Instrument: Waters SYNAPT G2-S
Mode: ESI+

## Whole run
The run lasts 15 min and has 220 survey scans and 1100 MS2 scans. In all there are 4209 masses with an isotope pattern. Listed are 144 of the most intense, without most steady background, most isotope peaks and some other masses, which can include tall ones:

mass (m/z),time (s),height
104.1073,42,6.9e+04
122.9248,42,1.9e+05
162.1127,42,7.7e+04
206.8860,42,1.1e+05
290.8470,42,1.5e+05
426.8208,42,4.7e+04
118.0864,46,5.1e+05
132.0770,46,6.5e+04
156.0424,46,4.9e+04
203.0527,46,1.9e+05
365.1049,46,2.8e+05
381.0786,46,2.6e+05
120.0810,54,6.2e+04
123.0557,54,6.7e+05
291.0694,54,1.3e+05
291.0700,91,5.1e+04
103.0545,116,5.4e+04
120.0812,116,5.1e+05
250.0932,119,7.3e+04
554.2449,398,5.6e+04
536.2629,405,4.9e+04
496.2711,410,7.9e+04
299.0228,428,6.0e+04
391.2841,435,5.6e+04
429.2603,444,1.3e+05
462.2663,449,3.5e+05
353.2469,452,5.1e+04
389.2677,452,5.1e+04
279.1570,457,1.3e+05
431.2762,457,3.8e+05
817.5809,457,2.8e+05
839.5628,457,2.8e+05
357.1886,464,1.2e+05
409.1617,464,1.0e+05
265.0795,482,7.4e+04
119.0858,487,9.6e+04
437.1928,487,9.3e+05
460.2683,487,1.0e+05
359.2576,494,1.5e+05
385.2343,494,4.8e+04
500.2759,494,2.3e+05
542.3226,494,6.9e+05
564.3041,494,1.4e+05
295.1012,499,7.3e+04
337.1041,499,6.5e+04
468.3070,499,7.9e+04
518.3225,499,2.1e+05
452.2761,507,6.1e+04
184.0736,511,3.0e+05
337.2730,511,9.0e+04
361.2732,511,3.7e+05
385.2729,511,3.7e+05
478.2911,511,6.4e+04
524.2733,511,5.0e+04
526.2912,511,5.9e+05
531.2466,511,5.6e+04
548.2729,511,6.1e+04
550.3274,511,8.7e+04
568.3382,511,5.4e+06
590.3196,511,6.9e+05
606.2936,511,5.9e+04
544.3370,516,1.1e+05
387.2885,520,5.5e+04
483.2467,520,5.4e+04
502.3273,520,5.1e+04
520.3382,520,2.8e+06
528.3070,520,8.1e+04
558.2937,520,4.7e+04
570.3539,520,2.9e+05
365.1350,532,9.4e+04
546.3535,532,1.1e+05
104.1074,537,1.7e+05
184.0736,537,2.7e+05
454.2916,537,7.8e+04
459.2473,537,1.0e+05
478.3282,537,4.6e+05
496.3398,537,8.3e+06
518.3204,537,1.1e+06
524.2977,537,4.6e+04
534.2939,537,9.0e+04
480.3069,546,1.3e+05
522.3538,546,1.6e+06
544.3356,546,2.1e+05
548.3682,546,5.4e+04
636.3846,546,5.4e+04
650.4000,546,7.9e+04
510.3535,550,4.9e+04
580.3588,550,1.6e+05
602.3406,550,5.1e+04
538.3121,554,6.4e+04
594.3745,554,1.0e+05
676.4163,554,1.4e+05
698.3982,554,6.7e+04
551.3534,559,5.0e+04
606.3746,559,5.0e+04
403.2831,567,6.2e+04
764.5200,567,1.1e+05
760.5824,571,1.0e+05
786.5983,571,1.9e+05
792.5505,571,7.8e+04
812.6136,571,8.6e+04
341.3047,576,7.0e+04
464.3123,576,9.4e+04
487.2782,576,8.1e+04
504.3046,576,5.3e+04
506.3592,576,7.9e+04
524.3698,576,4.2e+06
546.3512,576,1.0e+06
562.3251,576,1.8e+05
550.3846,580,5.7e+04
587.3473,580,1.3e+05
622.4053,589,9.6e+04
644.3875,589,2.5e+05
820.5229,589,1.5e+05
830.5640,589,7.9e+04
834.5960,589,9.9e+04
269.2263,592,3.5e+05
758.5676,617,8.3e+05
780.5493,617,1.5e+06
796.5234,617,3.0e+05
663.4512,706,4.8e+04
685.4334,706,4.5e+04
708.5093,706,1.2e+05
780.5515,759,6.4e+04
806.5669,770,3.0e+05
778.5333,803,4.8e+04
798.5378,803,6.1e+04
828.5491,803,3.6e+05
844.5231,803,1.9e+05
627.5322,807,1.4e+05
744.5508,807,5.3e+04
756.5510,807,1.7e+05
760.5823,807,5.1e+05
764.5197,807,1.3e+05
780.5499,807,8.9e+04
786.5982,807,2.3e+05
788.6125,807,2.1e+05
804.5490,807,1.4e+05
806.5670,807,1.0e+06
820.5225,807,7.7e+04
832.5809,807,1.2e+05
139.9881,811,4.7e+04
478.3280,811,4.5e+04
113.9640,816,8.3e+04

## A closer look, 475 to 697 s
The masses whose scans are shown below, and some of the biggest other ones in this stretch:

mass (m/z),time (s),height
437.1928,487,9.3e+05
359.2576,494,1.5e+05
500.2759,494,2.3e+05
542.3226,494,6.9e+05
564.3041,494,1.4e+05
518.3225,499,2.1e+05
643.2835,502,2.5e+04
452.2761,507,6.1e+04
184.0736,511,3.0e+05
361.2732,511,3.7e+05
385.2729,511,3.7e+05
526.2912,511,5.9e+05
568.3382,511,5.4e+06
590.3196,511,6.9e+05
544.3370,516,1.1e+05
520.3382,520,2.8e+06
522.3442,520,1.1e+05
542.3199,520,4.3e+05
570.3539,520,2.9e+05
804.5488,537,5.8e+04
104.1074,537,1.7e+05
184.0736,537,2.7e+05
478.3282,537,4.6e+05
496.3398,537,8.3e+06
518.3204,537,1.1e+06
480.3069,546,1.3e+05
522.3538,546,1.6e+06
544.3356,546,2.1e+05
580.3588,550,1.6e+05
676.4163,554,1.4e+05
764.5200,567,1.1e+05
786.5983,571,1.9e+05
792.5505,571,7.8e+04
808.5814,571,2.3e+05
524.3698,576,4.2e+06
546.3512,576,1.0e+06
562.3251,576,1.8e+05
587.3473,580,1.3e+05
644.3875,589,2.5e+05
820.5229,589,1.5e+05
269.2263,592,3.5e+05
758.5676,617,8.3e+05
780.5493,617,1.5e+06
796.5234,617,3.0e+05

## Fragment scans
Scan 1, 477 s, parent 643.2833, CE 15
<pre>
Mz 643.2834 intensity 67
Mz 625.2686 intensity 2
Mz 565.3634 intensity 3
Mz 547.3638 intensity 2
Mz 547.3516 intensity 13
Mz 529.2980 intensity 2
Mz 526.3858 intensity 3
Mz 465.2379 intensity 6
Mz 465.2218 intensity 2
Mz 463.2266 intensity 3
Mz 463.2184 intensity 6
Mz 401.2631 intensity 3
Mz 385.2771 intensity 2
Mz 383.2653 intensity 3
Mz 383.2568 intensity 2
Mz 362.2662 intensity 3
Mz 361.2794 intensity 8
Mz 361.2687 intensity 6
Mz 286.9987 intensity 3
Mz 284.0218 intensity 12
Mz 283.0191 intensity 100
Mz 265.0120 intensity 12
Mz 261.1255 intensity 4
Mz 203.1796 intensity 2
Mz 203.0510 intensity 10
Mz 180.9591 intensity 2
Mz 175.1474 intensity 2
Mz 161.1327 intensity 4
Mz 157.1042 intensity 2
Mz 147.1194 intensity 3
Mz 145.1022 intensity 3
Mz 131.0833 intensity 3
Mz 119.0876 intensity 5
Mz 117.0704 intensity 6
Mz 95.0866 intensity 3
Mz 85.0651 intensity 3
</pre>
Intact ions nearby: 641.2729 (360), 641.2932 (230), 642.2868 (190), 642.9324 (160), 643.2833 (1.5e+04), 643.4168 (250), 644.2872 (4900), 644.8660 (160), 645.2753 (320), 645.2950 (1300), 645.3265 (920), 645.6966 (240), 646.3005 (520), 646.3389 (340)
A weak lead: LPI 20:4, C29H49O12P, [M+Na]+.
Peak formulas, by exact mass:
  117.0704 = C9H9+
  161.1327 = C12H17+
  283.0191 = C6H13NaO9P+
  465.2379 = C23H39NaO6P+ (loss of C6H10O6)
  643.2834 = C29H49NaO12P+ precursor

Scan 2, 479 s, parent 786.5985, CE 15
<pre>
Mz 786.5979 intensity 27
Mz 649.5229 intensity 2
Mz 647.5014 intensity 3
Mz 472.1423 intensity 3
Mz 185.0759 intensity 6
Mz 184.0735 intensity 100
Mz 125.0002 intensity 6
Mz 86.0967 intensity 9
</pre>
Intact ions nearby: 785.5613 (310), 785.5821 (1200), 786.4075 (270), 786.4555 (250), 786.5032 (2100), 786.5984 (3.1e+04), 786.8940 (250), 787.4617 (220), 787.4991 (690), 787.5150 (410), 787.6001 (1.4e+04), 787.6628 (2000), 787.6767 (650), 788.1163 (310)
Level 3: PC 36:2 | C44H84NO8P | [M+H]+.
Peak formulas, by exact mass:
  86.0967 = C5H12N+
  125.0002 = C2H6O4P+
  184.0735 = C5H15NO4P+
  786.5979 = C44H85NO8P+ precursor

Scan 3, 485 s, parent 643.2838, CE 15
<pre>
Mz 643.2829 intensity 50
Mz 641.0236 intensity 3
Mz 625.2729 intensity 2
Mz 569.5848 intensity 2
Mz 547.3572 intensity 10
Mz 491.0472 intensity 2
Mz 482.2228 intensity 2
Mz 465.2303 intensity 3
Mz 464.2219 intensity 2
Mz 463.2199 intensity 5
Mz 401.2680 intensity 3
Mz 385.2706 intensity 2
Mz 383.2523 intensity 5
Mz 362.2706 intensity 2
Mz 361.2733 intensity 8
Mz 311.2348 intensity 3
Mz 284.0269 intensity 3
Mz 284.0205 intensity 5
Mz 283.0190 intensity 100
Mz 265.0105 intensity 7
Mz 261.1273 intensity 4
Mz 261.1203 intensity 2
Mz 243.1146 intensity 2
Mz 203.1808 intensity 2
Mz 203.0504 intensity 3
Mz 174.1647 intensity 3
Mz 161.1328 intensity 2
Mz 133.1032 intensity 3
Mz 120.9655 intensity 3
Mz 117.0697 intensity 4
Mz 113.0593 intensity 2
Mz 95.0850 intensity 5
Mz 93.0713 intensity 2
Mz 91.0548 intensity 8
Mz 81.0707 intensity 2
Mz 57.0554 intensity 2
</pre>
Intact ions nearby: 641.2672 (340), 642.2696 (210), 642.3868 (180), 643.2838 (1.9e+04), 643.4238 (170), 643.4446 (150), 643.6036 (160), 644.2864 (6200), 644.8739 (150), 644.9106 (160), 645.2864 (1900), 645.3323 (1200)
Candidate ion formulas, none certain: C33H43N2O11+, score 0.57; C34H42ClF2N4O4+, score 0.09. Top candidate: [M+H]+ of C33H42N2O11. Under C33H43N2O11+: assigned ions: 463.2199 C21H35O11+, 361.2733 C23H37O3+, 261.1273 C19H17O+, 117.0697 C9H9+, 95.0850 C7H11+, 91.0548 C7H7+.

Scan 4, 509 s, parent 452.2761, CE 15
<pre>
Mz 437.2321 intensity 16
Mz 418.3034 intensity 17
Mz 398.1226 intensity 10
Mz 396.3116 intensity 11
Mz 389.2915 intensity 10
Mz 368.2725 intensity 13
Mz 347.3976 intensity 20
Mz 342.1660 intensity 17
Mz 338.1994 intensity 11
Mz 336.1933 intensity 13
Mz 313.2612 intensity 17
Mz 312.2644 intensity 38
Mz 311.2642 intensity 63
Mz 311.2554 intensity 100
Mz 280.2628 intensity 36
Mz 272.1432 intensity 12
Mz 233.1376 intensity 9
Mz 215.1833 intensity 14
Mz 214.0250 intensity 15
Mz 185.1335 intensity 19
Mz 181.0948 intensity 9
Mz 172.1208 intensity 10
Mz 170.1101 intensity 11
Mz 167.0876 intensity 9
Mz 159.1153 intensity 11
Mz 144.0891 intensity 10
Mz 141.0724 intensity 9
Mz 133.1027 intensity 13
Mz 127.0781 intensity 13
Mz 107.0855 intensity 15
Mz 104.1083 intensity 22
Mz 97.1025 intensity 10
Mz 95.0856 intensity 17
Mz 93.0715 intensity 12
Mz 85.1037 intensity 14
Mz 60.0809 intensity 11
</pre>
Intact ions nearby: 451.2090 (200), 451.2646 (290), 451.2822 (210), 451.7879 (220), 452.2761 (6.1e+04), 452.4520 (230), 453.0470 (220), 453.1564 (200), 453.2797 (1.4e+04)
The ion is C21H43NO7P+. This scan alone may not settle the call.

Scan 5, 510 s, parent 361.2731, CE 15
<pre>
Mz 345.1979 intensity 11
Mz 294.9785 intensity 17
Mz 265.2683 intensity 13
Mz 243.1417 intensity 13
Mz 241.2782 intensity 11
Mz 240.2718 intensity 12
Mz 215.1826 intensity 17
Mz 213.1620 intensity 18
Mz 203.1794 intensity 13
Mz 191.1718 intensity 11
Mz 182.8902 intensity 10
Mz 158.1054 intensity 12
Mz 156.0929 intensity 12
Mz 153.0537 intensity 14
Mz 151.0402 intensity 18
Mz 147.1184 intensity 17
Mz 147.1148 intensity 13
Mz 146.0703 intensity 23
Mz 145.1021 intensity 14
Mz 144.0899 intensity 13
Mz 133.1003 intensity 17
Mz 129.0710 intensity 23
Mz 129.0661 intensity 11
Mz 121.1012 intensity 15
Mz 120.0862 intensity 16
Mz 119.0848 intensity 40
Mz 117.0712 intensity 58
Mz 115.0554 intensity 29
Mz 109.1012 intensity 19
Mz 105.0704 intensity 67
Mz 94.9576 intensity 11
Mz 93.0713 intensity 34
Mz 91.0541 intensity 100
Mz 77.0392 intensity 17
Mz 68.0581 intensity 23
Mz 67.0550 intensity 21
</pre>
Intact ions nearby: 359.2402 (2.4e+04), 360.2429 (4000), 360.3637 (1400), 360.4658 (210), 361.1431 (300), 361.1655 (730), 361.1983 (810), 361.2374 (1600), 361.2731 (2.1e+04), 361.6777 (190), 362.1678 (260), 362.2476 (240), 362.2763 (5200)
Ion formula probably C23H37O3+. This scan alone may not settle the call.
Peak formulas, by exact mass:
  67.0550 = C5H7+
  77.0392 = C6H5+
  91.0541 = C7H7+
  105.0704 = C8H9+
  109.1012 = C8H13+
  115.0554 = C9H7+
  117.0712 = C9H9+
  121.1012 = C9H13+
  129.0710 = C10H9+
  145.1021 = C11H13+
  151.0402 = C8H7O3+
  156.0929 = C12H12+•
  203.1794 = C15H23+ (loss of C8H14O3)

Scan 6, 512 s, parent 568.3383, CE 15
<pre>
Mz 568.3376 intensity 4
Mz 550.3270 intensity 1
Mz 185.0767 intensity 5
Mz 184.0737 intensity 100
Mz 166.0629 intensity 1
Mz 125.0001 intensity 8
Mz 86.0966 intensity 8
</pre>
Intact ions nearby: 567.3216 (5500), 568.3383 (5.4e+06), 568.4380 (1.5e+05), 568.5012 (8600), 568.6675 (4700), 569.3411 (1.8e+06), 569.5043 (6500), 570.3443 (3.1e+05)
Lipid LPC 22:6 (C30H50NO7P, [M+H]+), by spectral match.
Peak formulas, by exact mass:
  86.0966 = C5H12N+
  125.0001 = C2H6O4P+
  166.0629 = C5H13NO3P+
  184.0737 = C5H15NO4P+
  568.3376 = C30H51NO7P+ precursor

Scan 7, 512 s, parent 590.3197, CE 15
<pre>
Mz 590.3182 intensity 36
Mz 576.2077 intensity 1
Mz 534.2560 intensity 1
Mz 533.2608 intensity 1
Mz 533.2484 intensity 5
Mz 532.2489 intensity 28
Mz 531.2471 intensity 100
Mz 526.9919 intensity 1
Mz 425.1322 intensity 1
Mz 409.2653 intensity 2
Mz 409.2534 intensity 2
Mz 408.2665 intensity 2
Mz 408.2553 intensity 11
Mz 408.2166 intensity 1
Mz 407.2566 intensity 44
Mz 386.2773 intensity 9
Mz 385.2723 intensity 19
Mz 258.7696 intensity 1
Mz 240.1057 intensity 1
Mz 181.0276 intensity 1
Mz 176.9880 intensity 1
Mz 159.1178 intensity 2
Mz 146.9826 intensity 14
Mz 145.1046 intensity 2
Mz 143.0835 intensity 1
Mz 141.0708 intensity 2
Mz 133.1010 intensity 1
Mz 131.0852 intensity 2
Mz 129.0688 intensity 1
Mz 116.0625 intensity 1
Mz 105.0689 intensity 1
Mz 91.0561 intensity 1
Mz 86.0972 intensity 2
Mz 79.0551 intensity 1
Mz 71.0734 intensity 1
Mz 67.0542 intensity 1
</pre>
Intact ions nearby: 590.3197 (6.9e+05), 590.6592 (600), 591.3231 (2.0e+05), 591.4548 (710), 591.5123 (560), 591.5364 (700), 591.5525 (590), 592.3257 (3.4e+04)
Appears at about the same time as scan 6, and together they fit one molecule, C30H50NO7P, as [M+H]+ there and [M+Na]+ here. That would make the ion C30H50NNaO7P+.

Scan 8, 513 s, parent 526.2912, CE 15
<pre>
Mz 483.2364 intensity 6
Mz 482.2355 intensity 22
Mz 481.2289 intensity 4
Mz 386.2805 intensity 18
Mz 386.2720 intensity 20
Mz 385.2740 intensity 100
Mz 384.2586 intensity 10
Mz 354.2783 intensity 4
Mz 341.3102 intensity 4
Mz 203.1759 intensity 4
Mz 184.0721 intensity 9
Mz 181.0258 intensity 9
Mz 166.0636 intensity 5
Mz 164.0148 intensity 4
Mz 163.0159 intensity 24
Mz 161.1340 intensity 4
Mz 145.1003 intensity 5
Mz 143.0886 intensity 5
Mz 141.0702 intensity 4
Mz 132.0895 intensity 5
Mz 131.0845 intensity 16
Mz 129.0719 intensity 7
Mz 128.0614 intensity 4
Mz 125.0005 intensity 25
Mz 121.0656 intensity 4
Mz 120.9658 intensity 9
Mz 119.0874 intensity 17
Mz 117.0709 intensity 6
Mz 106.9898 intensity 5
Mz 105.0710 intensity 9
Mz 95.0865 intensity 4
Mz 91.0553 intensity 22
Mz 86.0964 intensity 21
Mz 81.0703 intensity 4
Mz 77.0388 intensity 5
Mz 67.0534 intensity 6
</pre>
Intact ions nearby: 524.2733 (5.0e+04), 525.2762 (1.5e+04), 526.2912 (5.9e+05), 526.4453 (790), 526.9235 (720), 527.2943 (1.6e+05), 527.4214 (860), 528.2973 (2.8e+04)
Ion formula probably C27H45NO7P+.
Peak formulas, by exact mass:
  67.0534 = C5H7+
  77.0388 = C6H5+
  86.0964 = C5H12N+
  91.0553 = C7H7+
  105.0710 = C8H9+
  106.9898 = C2H4O3P+
  117.0709 = C9H9+
  121.0656 = C8H9O+
  125.0005 = C2H6O4P+
  163.0159 = C5H8O4P+
  166.0636 = C5H13NO3P+
  181.0258 = C5H10O5P+
  385.2740 = C25H37O3+ (loss of C2H8NO4P)

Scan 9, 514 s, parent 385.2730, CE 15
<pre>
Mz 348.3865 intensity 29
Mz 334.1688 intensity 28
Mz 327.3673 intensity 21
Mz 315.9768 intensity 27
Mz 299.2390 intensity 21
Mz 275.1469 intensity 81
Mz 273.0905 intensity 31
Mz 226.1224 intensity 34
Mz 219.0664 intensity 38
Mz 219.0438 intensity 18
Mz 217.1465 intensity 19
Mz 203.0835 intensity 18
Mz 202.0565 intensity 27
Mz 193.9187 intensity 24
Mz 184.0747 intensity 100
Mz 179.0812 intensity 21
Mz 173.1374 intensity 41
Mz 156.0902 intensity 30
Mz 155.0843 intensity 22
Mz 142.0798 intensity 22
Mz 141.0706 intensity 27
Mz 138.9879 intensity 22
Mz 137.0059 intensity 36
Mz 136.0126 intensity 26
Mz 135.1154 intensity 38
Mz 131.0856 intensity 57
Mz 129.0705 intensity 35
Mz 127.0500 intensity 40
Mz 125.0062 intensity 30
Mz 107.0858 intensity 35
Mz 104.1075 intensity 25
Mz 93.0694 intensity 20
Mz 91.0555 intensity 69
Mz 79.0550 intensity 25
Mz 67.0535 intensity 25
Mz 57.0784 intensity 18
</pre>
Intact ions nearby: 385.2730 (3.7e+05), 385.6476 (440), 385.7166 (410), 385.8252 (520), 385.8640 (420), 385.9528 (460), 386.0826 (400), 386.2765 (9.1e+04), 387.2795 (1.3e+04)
Appears at about the same time as scan 8, which has this ion among its fragments, so it may be a piece formed before the scan. Without that clue: No confident match or formula.

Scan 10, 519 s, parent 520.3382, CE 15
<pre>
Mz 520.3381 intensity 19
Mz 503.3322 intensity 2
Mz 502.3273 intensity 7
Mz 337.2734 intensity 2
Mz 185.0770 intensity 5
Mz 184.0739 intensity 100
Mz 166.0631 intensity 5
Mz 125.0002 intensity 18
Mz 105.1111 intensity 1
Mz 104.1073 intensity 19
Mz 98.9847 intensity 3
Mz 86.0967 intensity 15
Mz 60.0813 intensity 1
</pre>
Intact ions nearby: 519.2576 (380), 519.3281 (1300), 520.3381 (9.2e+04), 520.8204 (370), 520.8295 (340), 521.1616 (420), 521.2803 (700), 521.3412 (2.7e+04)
lysophosphatidylcholine; LPC 18:2; C26H50NO7P; [M+H]+. The chain is known only by its carbons and double bonds.
Peak formulas, by exact mass:
  86.0967 = C5H12N+
  104.1073 = C5H14NO+
  125.0002 = C2H6O4P+
  166.0631 = C5H13NO3P+
  184.0739 = C5H15NO4P+
  520.3381 = C26H51NO7P+ precursor

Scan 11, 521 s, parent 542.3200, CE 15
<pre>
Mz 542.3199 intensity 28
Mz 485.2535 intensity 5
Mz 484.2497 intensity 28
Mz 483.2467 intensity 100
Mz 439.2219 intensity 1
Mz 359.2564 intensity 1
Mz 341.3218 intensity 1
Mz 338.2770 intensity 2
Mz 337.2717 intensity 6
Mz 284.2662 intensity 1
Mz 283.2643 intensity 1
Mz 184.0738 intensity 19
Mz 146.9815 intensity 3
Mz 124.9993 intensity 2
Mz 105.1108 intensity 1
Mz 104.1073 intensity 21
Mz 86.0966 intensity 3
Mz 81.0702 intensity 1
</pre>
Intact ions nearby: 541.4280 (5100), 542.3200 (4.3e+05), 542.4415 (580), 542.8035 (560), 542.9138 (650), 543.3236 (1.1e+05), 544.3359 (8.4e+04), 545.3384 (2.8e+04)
Comes out with scan 10, and together they fit one molecule, C26H50NO7P, as [M+H]+ there and [M+Na]+ here. The ion is then C26H50NNaO7P+.

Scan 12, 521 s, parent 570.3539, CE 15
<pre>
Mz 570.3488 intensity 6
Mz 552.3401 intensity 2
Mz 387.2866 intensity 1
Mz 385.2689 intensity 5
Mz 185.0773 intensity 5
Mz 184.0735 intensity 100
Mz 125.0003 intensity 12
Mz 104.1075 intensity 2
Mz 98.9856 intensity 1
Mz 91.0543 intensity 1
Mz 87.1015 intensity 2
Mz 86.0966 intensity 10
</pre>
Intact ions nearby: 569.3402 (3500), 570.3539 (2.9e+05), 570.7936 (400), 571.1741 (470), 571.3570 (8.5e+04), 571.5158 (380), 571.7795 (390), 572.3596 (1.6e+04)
The ion is C30H53NO7P+.
Peak formulas, by exact mass:
  86.0966 = C5H12N+
  125.0003 = C2H6O4P+
  184.0735 = C5H15NO4P+

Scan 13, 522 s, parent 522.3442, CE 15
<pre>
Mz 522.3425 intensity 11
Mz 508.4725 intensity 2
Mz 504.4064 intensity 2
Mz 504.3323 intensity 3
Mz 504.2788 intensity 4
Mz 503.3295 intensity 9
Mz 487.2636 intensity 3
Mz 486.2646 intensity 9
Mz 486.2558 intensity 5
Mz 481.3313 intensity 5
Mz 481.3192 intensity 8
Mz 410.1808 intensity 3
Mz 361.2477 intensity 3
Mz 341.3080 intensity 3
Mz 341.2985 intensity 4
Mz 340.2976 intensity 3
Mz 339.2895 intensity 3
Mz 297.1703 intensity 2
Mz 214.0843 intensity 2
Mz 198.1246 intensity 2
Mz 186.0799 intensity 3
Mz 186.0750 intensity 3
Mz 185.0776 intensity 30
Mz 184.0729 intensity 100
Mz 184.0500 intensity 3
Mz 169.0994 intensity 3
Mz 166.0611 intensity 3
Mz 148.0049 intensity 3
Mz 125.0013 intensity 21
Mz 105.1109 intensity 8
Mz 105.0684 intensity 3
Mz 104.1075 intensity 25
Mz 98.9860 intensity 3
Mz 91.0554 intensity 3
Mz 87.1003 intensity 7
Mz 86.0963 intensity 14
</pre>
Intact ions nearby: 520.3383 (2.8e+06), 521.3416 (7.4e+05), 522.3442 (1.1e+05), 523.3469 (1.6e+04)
A weak lead: LPC 18:2, C26H50NO7P, [M+H]+. The selected precursor is its M+2 isotope peak.

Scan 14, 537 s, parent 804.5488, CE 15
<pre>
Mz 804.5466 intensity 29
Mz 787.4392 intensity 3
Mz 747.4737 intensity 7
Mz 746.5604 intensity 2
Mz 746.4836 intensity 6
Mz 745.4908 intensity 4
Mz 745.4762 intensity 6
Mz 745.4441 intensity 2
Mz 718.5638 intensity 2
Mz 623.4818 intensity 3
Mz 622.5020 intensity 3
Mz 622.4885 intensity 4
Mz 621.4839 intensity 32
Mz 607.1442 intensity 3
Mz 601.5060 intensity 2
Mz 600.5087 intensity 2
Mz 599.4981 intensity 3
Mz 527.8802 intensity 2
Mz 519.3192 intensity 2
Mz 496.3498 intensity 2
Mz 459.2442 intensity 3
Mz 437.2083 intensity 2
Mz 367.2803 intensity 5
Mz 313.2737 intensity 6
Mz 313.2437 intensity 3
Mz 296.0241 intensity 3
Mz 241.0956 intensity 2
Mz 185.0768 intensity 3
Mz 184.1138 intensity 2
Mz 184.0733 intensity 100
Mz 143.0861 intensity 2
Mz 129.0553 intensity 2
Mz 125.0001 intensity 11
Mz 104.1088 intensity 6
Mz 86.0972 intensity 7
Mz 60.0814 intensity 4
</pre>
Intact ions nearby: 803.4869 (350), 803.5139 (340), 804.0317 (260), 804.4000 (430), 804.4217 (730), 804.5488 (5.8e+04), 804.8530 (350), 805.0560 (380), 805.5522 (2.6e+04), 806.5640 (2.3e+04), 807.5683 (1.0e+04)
Likely formula C46H78NO8P ([M+H]+, ion C46H79NO8P+).
Peak formulas, by exact mass:
  86.0972 = C5H12N+
  125.0001 = C2H6O4P+
  184.0733 = C5H15NO4P+
  313.2737 = C19H37O3+
  804.5466 = C46H79NO8P+ precursor

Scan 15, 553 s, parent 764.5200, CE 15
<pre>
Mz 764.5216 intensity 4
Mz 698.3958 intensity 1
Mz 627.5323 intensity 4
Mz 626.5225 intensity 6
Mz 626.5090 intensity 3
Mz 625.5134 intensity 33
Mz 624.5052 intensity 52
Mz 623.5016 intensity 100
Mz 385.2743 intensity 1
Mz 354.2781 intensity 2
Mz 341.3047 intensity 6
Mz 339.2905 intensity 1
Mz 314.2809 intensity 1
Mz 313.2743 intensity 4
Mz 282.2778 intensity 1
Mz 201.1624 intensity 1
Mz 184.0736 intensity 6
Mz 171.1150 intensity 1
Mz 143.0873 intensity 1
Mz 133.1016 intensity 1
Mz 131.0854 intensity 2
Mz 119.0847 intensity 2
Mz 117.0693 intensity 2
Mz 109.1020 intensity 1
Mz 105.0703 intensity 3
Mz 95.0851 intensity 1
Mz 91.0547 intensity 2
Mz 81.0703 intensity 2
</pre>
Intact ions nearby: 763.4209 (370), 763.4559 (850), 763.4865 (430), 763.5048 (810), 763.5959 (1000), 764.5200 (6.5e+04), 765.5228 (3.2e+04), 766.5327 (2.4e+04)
The ion is C43H75NO8P+.

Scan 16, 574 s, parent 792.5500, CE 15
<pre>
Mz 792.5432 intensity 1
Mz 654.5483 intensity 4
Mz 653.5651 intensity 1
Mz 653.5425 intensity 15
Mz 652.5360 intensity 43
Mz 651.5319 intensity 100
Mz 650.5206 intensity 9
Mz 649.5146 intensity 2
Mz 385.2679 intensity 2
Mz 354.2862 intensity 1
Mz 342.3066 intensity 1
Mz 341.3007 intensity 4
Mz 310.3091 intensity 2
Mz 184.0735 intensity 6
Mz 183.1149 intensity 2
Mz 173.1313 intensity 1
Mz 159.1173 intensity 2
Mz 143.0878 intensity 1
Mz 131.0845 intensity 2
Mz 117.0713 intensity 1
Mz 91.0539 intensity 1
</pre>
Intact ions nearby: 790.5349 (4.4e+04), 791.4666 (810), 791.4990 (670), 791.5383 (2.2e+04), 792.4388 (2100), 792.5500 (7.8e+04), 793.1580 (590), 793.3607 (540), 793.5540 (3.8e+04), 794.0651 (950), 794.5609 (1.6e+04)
The ion is C45H79NO8P+.

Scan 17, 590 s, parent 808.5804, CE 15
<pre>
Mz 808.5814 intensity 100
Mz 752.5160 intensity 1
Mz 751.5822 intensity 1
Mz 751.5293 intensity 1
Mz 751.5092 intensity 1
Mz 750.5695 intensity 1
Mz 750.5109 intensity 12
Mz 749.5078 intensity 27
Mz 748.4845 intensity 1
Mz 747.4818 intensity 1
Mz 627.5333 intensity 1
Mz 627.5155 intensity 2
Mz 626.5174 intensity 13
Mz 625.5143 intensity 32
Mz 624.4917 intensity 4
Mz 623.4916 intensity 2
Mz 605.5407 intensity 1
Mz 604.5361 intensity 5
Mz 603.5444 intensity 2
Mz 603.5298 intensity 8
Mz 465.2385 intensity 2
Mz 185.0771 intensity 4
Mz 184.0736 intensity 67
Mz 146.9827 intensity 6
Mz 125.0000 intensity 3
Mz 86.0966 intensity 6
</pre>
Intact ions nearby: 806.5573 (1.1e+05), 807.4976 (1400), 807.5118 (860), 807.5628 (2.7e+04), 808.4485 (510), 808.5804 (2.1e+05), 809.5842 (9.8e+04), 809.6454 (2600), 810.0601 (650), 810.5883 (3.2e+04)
This mass peaks at the same time as that of scan 2, and together they fit one molecule, C44H84NO8P, as [M+H]+ there and [M+Na]+ here. The ion is then C44H84NNaO8P+.
Peak formulas, by exact mass:
  86.0966 = C5H12N+
  146.9827 = C2H5NaO4P+
  749.5078 = C41H75NaO8P+ (loss of C3H9N)
  808.5814 = C44H84NNaO8P+ precursor

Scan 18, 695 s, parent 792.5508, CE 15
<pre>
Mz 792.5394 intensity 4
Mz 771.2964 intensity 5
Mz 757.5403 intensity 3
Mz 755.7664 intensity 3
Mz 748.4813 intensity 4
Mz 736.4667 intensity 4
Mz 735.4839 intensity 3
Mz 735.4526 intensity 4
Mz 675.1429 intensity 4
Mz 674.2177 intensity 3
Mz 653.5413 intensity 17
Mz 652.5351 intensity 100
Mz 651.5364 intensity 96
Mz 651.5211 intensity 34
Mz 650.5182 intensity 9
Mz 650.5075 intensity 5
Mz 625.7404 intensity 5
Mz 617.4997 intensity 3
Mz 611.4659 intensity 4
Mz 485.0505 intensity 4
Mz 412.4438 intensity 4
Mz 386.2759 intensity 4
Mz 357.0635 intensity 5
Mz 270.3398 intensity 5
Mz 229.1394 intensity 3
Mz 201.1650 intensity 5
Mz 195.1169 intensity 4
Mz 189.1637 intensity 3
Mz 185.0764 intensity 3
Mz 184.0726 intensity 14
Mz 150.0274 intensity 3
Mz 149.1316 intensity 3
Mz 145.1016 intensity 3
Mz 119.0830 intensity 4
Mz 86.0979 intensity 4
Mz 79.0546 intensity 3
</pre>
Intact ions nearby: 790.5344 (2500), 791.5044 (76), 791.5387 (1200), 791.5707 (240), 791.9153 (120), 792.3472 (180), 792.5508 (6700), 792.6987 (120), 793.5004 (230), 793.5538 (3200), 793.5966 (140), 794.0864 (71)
The ion is C45H79NO8P+.
Peak formulas, by exact mass:
  201.1650 = C15H21+
  650.5182 = C42H68NO4+
  651.5364 = C43H71O4+ (loss of C2H8NO4P)

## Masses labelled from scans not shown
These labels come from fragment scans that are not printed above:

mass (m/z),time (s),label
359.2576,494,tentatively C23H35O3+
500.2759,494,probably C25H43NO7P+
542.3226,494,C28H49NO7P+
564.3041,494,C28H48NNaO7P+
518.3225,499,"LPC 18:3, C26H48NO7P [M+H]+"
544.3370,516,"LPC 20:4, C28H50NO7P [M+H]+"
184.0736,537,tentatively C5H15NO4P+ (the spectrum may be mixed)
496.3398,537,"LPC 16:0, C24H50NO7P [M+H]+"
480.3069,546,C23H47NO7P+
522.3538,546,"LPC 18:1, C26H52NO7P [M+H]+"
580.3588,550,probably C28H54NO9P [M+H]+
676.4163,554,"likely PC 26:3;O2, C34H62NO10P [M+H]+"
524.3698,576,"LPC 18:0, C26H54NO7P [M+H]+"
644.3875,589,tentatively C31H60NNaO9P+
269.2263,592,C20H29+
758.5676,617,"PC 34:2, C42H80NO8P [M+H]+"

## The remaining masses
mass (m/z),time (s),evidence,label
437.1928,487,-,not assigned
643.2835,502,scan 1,"tentatively LPI 20:4, C29H49O12P [M+Na]+"
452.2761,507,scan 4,probably C21H43NO7P+
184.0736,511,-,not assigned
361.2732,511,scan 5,tentatively C23H37O3+
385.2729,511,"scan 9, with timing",probably an in-source fragment of the molecule that gives 526.2912 (tentatively C27H45NO7P+)
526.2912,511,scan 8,tentatively C27H45NO7P+
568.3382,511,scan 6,"putatively LPC 22:6, C30H50NO7P [M+H]+"
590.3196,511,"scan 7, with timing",probably [M+Na]+ of the molecule that gives 568.3382 (putatively LPC 22:6)
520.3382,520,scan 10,"LPC 18:2, C26H50NO7P [M+H]+"
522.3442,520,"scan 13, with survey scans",probably an isotope peak of 520.3382
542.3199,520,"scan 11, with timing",probably [M+Na]+ of the molecule that gives 520.3382 (LPC 18:2)
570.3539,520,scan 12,C30H53NO7P+
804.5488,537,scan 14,probably C46H78NO8P [M+H]+
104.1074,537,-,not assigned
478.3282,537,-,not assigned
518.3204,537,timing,probably [M+Na]+ of the molecule that gives 496.3398 (LPC 16:0)
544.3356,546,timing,probably [M+Na]+ of the molecule that gives 522.3538 (LPC 18:1)
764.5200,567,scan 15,probably C43H75NO8P+
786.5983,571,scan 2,"PC 36:2, C44H84NO8P [M+H]+"
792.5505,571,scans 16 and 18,probably C45H79NO8P+
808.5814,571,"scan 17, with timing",probably [M+Na]+ of the molecule that gives 786.5983 (PC 36:2)
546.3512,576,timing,probably [M+Na]+ of the molecule that gives 524.3698 (LPC 18:0)
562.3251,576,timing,probably [M+K]+ of the molecule that gives 524.3698 (LPC 18:0)
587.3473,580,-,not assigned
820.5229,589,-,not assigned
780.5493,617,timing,probably [M+Na]+ of the molecule that gives 758.5676 (PC 34:2)
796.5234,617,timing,probably [M+K]+ of the molecule that gives 758.5676 (PC 34:2)

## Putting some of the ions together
- At 511 s, 2 masses probably come from one molecule, putatively LPC 22:6 (C30H50NO7P): 568.3382 [M+H]+ and 590.3196 [M+Na]+.
- At 520 s, 2 masses probably come from one molecule, LPC 18:2 (C26H50NO7P): 520.3382 [M+H]+ and 542.3199 [M+Na]+.
- At 537 s, 2 masses probably come from one molecule, LPC 16:0 (C24H50NO7P): 496.3398 [M+H]+ and 518.3204 [M+Na]+.
- At 546 s, 2 masses probably come from one molecule, LPC 18:1 (C26H52NO7P): 522.3538 [M+H]+ and 544.3356 [M+Na]+.
- At 571 s, 2 masses probably come from one molecule, PC 36:2 (C44H84NO8P): 786.5983 [M+H]+ and 808.5814 [M+Na]+.
- At 576 s, 3 masses probably come from one molecule, LPC 18:0 (C26H54NO7P): 524.3698 [M+H]+, 546.3512 [M+Na]+ and 562.3251 [M+K]+.
- At 617 s, 3 masses probably come from one molecule, PC 34:2 (C42H80NO8P): 758.5676 [M+H]+, 780.5493 [M+Na]+ and 796.5234 [M+K]+.